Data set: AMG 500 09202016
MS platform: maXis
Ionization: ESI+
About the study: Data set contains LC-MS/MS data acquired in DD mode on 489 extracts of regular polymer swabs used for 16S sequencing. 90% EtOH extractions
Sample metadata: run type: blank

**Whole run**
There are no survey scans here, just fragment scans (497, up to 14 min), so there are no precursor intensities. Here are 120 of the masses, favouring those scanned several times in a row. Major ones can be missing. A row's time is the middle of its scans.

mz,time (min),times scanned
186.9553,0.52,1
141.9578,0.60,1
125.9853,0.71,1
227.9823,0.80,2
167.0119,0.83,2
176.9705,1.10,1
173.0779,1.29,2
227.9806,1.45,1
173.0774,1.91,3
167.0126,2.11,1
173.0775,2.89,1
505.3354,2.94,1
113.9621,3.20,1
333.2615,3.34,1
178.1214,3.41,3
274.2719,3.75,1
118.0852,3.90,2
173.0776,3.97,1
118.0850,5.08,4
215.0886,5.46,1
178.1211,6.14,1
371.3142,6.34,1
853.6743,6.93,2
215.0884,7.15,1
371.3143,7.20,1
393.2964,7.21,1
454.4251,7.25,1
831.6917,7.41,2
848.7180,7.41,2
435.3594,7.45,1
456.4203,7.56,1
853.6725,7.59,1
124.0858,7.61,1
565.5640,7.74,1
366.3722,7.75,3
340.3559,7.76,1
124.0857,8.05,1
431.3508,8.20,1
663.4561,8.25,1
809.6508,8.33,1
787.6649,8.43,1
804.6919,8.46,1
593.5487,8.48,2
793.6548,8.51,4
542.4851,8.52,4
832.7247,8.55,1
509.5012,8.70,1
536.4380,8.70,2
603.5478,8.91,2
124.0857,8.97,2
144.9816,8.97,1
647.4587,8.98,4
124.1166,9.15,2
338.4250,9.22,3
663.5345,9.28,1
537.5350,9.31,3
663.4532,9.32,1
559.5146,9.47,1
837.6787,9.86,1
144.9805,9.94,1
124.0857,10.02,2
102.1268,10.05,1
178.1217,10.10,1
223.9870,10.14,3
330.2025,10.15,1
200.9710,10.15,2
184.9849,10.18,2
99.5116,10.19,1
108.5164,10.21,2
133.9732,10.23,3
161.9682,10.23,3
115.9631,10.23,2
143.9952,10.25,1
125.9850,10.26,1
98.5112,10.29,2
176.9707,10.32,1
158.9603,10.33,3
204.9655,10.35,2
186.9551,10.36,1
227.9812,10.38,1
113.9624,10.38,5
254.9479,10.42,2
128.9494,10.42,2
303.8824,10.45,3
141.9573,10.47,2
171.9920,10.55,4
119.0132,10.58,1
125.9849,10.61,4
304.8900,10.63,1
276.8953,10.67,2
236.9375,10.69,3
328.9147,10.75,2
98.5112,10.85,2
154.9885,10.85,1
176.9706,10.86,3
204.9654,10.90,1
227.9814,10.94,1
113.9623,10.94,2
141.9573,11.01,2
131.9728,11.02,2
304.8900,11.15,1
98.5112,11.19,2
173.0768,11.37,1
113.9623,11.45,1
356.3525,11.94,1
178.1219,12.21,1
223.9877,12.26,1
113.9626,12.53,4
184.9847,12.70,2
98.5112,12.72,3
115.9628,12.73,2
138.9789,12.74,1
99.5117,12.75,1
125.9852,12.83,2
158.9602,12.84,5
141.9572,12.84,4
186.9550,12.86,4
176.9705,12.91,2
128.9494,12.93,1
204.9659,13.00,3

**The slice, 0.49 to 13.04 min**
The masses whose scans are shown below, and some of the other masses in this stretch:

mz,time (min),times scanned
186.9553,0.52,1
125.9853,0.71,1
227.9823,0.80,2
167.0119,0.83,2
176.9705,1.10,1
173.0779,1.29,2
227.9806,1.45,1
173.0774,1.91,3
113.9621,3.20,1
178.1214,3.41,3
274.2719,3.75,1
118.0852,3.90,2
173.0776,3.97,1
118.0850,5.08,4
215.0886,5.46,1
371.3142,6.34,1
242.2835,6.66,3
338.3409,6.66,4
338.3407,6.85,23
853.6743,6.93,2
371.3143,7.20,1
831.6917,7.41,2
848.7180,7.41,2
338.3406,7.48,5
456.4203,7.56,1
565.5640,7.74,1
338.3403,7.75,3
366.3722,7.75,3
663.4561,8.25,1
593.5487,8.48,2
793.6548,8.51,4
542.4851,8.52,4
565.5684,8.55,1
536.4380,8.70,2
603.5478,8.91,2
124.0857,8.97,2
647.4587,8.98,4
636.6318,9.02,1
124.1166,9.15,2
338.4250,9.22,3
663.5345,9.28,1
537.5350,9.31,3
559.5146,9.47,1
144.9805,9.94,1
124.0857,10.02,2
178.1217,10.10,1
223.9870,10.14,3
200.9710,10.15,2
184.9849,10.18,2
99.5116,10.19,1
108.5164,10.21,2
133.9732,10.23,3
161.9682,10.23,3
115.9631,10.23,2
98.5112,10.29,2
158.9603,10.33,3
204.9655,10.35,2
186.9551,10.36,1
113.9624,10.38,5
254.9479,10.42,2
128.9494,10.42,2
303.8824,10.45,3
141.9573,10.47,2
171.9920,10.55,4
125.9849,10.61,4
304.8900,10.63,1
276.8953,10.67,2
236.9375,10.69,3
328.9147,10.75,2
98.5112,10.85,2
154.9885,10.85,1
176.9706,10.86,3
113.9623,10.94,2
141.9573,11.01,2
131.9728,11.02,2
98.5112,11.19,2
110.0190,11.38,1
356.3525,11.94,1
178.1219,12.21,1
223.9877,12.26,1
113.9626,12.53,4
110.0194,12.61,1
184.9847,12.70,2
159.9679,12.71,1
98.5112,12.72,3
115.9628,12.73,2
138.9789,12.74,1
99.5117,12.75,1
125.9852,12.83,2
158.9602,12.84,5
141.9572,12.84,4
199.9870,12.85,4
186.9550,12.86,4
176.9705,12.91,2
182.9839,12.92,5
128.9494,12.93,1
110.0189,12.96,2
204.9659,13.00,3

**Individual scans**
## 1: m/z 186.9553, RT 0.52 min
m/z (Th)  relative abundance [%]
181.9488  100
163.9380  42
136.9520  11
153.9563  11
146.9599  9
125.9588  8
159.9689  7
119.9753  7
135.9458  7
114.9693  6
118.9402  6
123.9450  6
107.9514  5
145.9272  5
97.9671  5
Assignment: Reads as inorganic or metal-containing ion. Estimated probability 0.80.

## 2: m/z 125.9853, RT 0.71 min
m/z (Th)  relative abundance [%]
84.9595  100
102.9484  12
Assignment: Reads as inorganic or metal-containing ion. Estimated probability 0.80.

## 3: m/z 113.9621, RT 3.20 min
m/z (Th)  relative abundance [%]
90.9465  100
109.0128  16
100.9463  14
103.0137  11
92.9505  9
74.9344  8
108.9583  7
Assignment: Reads as inorganic or metal-containing ion. Estimated probability 0.80.

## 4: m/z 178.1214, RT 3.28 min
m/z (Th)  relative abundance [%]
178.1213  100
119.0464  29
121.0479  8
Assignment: Tentative composition C11H16NO+. This scan alone may not settle the call.

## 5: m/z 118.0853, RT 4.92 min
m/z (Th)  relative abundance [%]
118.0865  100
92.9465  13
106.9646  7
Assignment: Tentative composition C5H12NO2+. This scan alone may not settle the call.

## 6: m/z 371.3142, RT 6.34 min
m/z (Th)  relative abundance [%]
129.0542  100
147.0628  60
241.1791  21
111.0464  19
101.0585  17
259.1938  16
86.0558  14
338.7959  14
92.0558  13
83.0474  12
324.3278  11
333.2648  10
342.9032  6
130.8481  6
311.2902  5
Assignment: The ion is C22H43O4+. This scan alone may not settle the call.

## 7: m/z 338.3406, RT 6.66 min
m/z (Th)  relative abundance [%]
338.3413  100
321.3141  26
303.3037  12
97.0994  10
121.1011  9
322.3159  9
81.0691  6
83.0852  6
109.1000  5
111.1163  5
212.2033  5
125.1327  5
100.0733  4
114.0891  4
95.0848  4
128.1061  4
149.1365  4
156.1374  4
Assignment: Ion C22H44NO+, likely [M+H]+ of C22H43NO; structure open. Estimated probability 0.96.
Peaks:
81.0691 C6H9+
83.0852 C6H11+
95.0848 C7H11+
109.1000 C8H13+
111.1163 C8H15+
121.1011 C9H13+
125.1327 C9H17+
128.1061 C7H14NO+
156.1374 C9H18NO+
303.3037 C22H39+ (H2O + NH3 lost)
321.3141 C22H41O+ (NH3 lost)
338.3413 precursor

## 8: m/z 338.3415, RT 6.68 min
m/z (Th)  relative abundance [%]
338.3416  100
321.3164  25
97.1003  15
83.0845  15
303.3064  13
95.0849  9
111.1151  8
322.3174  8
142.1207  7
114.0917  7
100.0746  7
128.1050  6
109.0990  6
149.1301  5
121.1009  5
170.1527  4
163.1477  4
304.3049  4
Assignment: Ion C22H44NO+, likely [M+H]+ of C22H43NO; structure open. Estimated probability 0.97.
Peaks:
83.0845 C6H11+
95.0849 C7H11+
97.1003 C7H13+
100.0746 C5H10NO+
114.0917 C6H12NO+
121.1009 C9H13+
163.1477 C12H19+
170.1527 C10H20NO+
321.3164 C22H41O+ (NH3 lost)
338.3416 precursor

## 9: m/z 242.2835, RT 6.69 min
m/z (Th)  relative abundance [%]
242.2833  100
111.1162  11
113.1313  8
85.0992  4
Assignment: The ion is C16H36N+. Estimated probability 1.00.
Peaks:
111.1162 C8H15+
113.1313 C8H17+
242.2833 precursor

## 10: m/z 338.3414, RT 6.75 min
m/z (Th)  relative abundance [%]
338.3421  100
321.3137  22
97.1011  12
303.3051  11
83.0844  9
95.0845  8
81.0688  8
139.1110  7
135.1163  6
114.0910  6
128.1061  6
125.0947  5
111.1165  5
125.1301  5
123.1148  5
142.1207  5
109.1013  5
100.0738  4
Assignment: Ion C22H44NO+, likely [M+H]+ of C22H43NO; structure open. Estimated probability 0.96.
Peaks:
81.0688 C6H9+
83.0844 C6H11+
95.0845 C7H11+
97.1011 C7H13+
109.1013 C8H13+
111.1165 C8H15+
114.0910 C6H12NO+
128.1061 C7H14NO+
135.1163 C10H15+
139.1110 C9H15O+
303.3051 C22H39+ (H2O + NH3 lost)
321.3137 C22H41O+ (NH3 lost)
338.3421 precursor

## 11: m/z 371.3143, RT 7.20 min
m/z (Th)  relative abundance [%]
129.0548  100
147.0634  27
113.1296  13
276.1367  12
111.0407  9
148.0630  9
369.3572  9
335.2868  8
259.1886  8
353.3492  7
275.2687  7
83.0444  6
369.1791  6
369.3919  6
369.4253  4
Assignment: Ion C22H43O4+, likely [M+H]+ of C22H42O4; structure open. This scan alone may not settle the call. Estimated probability 0.88.
Ranked candidates for C22H42O4 [M+H]+:
2-(2-hydroxyethoxy)ethyl (Z)-octadec-9-enoate, CCCCCCCCC=CCCCCCCCC(=O)OCCOCCO (0.45)
none of these (0.55)
Peaks:
129.0548 C6H9O3+
259.1886 C14H27O4+

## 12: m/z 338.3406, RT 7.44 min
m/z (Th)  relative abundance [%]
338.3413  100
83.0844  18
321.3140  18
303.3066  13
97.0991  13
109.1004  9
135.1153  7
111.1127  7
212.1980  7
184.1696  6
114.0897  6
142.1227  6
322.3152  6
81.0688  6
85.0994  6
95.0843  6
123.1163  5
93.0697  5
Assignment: Ion C22H44NO+, likely [M+H]+ of C22H43NO; structure open. Estimated probability 0.96.
Peaks:
81.0688 C6H9+
83.0844 C6H11+
93.0697 C7H9+
95.0843 C7H11+
109.1004 C8H13+
123.1163 C9H15+
142.1227 C8H16NO+
184.1696 C11H22NO+
321.3140 C22H41O+ (NH3 lost)
338.3413 precursor

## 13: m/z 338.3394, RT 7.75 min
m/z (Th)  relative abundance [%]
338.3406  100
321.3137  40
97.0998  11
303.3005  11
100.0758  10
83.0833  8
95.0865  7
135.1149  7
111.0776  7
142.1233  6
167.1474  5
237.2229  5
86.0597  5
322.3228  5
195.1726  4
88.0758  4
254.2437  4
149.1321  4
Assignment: Ion C22H44NO+, likely [M+H]+ of C22H43NO; structure open. This scan alone may not settle the call. Estimated probability 0.87.
Peaks:
86.0597 C4H8NO+
88.0758 C4H10NO+
100.0758 C5H10NO+
142.1233 C8H16NO+
149.1321 C11H17+
321.3137 C22H41O+ (NH3 lost)
338.3406 precursor

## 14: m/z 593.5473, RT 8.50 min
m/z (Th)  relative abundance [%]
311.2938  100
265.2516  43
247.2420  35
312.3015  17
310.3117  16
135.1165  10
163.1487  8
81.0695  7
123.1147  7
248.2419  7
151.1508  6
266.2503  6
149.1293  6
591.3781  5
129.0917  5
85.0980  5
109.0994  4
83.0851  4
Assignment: The ion is C38H73O4+. Estimated probability 0.99.
Peaks:
81.0695 C6H9+
83.0851 C6H11+
129.0917 C7H13O2+
135.1165 C10H15+
163.1487 C12H19+
247.2420 C18H31+
265.2516 C18H33O+
311.2938 C20H39O2+

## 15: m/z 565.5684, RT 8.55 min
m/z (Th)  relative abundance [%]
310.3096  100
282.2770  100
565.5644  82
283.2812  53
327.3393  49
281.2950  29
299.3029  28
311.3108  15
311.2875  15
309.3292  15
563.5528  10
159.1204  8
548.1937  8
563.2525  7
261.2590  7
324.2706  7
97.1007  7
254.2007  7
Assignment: Tentative composition C36H73N2O2+. Estimated probability 0.56.
Ranked candidates for C36H72N2O2 [M+H]+:
N-[2-(hexadecanoylamino)ethyl]octadecanamide, CCCCCCCCCCCCCCCCCC(=O)NCCNC(=O)CCCCCCCCCCCCCCC (0.35)
N-[4-(hexadecanoylamino)butyl]hexadecanamide, CCCCCCCCCCCCCCCC(=O)NCCCCNC(=O)CCCCCCCCCCCCCCC (0.08)
none of these (0.57)
Peaks:
97.1007 C7H13+
261.2590 C19H33+
281.2950 C18H37N2+
282.2770 C18H36NO+
310.3096 C20H40NO+
565.5644 precursor

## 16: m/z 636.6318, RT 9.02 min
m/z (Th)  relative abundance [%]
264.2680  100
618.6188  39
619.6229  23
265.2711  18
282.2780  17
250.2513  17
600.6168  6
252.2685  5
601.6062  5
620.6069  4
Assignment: Fragments are those of a ceramide. Mass fits Cer 18:1;O2/23:0, C41H81NO3, as [M+H]+.
Peaks:
250.2513 C17H32N+
252.2685 C17H34N+
264.2680 C18H34N+
282.2780 C18H36NO+
618.6188 C41H80NO2+ (H2O lost)

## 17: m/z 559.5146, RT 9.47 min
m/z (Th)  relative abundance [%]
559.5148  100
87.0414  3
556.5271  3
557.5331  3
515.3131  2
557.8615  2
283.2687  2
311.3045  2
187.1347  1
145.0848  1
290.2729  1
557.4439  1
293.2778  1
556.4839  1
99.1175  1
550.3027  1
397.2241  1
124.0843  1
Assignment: Tentative composition C34H68N2NaO2+. Another ion of the same compound would help confirm this.

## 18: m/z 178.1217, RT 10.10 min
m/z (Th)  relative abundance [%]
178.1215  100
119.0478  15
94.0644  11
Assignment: The ion is C11H16NO+. This scan alone may not settle the call.

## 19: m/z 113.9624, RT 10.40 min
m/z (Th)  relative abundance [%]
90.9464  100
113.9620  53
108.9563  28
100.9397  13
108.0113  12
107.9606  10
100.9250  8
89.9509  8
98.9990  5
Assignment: Reads as iron adduct ion (FeC2H4NO+). This scan alone may not settle the call. Estimated probability 0.89.

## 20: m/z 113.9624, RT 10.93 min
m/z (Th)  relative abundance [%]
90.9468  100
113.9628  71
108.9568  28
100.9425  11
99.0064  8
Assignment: Reads as iron adduct ion (FeC2H4NO+). This scan alone may not settle the call. Estimated probability 0.86.

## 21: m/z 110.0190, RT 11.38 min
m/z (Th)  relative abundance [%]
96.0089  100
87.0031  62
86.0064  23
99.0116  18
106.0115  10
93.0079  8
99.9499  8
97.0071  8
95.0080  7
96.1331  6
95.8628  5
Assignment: Reads as inorganic or metal-containing ion. This scan alone may not settle the call. Estimated probability 0.80.

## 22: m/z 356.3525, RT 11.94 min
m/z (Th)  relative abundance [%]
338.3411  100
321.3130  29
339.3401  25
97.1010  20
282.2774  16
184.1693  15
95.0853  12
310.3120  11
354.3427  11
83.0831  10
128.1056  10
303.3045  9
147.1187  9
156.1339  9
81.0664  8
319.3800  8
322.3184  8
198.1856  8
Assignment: Ion C22H46NO2+, likely [M+H]+ of C22H45NO2; structure open. Estimated probability 0.73.
Peaks:
95.0853 C7H11+
97.1010 C7H13+
184.1693 C11H22NO+
198.1856 C12H24NO+
282.2774 C18H36NO+ (C4H10O lost)
303.3045 C22H39+ (2 H2O + NH3 lost)
310.3120 C20H40NO+ (C2H6O lost)
321.3130 C22H41O+ (H2O + NH3 lost)
338.3411 C22H44NO+ (H2O lost)

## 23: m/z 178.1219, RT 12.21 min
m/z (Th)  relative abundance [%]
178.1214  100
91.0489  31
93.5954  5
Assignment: Tentative composition C11H16NO+. This scan alone may not settle the call.

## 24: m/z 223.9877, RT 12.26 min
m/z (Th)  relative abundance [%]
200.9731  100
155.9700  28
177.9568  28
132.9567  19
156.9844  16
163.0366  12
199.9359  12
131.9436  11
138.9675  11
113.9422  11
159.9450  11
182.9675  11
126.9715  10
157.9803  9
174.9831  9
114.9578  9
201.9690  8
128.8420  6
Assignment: Reads as inorganic or metal-containing ion. This scan alone may not settle the call. Estimated probability 0.74.

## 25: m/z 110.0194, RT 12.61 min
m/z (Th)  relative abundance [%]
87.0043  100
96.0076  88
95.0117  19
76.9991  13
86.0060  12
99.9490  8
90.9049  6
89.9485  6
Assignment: Reads as inorganic or metal-containing ion. This scan alone may not settle the call. Estimated probability 0.90.

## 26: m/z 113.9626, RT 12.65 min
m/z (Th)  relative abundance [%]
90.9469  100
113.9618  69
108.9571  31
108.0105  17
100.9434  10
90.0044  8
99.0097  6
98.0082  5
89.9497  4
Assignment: Reads as inorganic or metal-containing ion. Estimated probability 0.80.

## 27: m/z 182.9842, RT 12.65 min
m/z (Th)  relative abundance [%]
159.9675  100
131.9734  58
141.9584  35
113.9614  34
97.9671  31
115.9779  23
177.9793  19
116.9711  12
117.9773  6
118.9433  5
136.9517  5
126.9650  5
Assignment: Reads as inorganic or metal-containing ion. Estimated probability 0.80.

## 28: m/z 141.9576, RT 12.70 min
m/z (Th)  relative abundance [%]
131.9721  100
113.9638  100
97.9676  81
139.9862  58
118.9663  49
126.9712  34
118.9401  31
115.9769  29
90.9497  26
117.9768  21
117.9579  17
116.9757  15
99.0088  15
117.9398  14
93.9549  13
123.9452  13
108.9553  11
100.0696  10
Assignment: Reads as inorganic or metal-containing ion. Estimated probability 0.80.

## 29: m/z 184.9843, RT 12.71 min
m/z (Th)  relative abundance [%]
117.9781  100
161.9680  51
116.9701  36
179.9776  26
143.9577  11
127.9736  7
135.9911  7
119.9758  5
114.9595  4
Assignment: Reads as inorganic or metal-containing ion. Estimated probability 0.80.

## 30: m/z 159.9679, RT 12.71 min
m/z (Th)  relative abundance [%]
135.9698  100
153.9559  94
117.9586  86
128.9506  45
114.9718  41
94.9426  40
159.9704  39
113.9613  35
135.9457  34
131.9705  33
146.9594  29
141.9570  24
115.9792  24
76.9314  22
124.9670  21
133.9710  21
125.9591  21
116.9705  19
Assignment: Reads as inorganic or metal-containing ion. Estimated probability 0.80.

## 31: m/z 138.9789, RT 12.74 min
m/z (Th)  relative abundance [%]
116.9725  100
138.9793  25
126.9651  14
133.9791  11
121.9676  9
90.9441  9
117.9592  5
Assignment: Reads as inorganic or metal-containing ion. Estimated probability 0.80.

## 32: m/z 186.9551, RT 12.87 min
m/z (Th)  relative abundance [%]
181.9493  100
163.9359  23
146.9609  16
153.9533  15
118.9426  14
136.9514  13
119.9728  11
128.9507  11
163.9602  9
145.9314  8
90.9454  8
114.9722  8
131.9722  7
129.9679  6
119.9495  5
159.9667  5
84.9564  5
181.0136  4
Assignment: Reads as inorganic or metal-containing ion. Estimated probability 0.80.

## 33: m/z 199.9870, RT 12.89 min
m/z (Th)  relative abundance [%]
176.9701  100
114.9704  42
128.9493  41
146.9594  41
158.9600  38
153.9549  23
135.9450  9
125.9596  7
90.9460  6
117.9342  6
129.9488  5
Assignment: Reads as inorganic or metal-containing ion. Estimated probability 0.80.

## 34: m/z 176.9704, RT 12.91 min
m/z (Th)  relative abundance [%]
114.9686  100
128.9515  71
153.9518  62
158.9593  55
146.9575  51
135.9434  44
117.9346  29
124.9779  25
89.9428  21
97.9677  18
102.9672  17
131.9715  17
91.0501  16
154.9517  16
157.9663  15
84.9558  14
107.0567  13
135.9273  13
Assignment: Reads as inorganic or metal-containing ion. Estimated probability 0.80.

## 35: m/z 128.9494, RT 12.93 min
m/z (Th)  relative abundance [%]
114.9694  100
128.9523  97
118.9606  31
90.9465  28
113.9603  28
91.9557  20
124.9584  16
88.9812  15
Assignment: Reads as inorganic or metal-containing ion. Estimated probability 0.80.

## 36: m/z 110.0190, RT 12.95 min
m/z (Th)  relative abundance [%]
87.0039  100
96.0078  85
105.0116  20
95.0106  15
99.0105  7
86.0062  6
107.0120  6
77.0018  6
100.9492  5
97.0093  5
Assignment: Reads as inorganic or metal-containing ion. This scan alone may not settle the call. Estimated probability 0.80.

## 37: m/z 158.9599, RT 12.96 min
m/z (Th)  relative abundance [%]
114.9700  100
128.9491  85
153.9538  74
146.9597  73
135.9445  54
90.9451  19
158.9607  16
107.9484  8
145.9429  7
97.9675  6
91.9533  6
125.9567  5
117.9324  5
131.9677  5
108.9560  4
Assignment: Reads as inorganic or metal-containing ion. Estimated probability 0.80.

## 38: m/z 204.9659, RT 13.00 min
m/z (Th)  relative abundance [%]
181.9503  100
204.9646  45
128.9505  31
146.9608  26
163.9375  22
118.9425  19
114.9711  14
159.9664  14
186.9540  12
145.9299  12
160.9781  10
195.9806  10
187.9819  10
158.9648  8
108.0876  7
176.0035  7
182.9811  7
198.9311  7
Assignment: Reads as inorganic or metal-containing ion. Estimated probability 0.80.

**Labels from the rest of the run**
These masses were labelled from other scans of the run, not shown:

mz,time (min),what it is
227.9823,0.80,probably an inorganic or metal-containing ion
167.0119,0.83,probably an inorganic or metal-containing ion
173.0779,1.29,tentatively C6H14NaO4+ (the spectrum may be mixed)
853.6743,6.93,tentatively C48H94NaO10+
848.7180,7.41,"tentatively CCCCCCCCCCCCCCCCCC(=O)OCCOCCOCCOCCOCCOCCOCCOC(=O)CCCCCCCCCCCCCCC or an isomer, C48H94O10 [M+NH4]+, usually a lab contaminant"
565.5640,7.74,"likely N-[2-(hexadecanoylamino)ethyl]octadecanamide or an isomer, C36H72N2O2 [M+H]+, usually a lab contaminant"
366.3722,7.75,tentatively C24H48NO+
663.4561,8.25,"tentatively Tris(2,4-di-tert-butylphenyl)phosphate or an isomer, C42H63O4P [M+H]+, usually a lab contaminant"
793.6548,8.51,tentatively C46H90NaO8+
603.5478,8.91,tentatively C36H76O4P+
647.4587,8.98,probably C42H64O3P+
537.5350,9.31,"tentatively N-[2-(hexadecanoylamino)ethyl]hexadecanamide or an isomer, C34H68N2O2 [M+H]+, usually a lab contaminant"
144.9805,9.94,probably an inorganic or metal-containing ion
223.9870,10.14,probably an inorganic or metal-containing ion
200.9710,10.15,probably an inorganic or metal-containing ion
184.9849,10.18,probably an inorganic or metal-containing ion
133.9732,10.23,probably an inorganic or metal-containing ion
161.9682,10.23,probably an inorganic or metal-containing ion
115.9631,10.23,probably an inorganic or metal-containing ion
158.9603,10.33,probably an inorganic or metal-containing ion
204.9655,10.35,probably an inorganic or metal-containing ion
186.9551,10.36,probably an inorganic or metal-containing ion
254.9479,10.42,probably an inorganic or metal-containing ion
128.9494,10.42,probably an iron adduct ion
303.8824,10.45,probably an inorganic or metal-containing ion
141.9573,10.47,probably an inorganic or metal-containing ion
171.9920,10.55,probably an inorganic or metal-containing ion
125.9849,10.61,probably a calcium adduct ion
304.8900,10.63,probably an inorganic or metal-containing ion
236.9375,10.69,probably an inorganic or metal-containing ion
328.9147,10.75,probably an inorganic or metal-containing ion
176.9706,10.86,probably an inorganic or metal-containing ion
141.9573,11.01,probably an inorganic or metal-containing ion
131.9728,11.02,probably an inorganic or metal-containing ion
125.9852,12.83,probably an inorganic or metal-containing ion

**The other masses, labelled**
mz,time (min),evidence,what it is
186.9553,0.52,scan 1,probably an inorganic or metal-containing ion
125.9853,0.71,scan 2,probably an inorganic or metal-containing ion
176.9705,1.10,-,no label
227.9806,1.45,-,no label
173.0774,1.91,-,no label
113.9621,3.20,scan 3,probably an inorganic or metal-containing ion
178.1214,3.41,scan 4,tentatively C11H16NO+
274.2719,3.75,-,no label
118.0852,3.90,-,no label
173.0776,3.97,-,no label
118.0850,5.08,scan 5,tentatively C5H12NO2+
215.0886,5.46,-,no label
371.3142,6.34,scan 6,probably C22H43O4+
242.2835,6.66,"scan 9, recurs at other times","C16H36N+ (perhaps background, or a peak's tail)"
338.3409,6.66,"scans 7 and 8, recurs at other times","probably C22H43NO [M+H]+ (perhaps background, or a peak's tail)"
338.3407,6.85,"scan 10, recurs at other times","probably C22H43NO [M+H]+ (perhaps background, or a peak's tail)"
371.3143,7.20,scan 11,probably C22H42O4 [M+H]+
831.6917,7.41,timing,"probably [M+H]+ of the molecule that gives 848.7180 (C48H94O10), usually a lab contaminant"
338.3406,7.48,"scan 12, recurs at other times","probably C22H43NO [M+H]+ (perhaps background, or a peak's tail)"
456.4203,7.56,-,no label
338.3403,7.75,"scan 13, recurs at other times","probably C22H43NO [M+H]+ (perhaps background, or a peak's tail)"
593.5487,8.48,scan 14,C38H73O4+
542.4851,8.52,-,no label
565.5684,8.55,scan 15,tentatively C36H73N2O2+
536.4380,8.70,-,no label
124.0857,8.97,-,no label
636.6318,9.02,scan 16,"Cer 18:1;O2/23:0, C41H81NO3 [M+H]+"
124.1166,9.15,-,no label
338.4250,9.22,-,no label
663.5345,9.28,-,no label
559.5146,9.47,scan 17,tentatively C34H68N2NaO2+
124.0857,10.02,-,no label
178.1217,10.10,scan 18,probably C11H16NO+
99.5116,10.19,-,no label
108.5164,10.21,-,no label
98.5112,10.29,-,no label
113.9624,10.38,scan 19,probably an iron adduct ion
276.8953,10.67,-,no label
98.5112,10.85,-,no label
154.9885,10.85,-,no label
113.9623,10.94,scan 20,probably an iron adduct ion
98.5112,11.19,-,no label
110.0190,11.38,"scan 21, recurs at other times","probably an inorganic or metal-containing ion (perhaps background, or a peak's tail)"
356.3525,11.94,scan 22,probably C22H45NO2 [M+H]+
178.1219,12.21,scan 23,tentatively C11H16NO+
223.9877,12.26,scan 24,probably an inorganic or metal-containing ion
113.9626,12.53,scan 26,probably an inorganic or metal-containing ion
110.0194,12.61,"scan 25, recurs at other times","probably an inorganic or metal-containing ion (perhaps background, or a peak's tail)"
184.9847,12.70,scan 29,probably an inorganic or metal-containing ion
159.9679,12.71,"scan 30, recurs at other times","probably an inorganic or metal-containing ion (perhaps background, or a peak's tail)"
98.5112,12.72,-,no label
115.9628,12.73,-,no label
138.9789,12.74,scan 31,probably an inorganic or metal-containing ion
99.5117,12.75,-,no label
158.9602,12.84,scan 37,probably an inorganic or metal-containing ion
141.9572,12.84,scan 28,probably an inorganic or metal-containing ion
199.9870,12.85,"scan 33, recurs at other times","probably an inorganic or metal-containing ion (perhaps background, or a peak's tail)"
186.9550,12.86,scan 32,probably an inorganic or metal-containing ion
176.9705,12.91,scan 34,probably an inorganic or metal-containing ion
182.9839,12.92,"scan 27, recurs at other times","probably an inorganic or metal-containing ion (perhaps background, or a peak's tail)"
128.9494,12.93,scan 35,probably an inorganic or metal-containing ion
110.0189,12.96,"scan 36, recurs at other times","probably an inorganic or metal-containing ion (perhaps background, or a peak's tail)"
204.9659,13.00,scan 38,probably an inorganic or metal-containing ion

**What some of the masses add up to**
- At 7.41 min, 2 masses probably come from one molecule, tentatively CCCCCCCCCCCCCCCCCC(=O)OCCOCCOCCOCCOCCOCCOCCOC(=O)CCCCCCCCCCCCCCC or an isomer (C48H94O10), usually a lab contaminant: 848.7180 [M+NH4]+ and 831.6917 [M+H]+.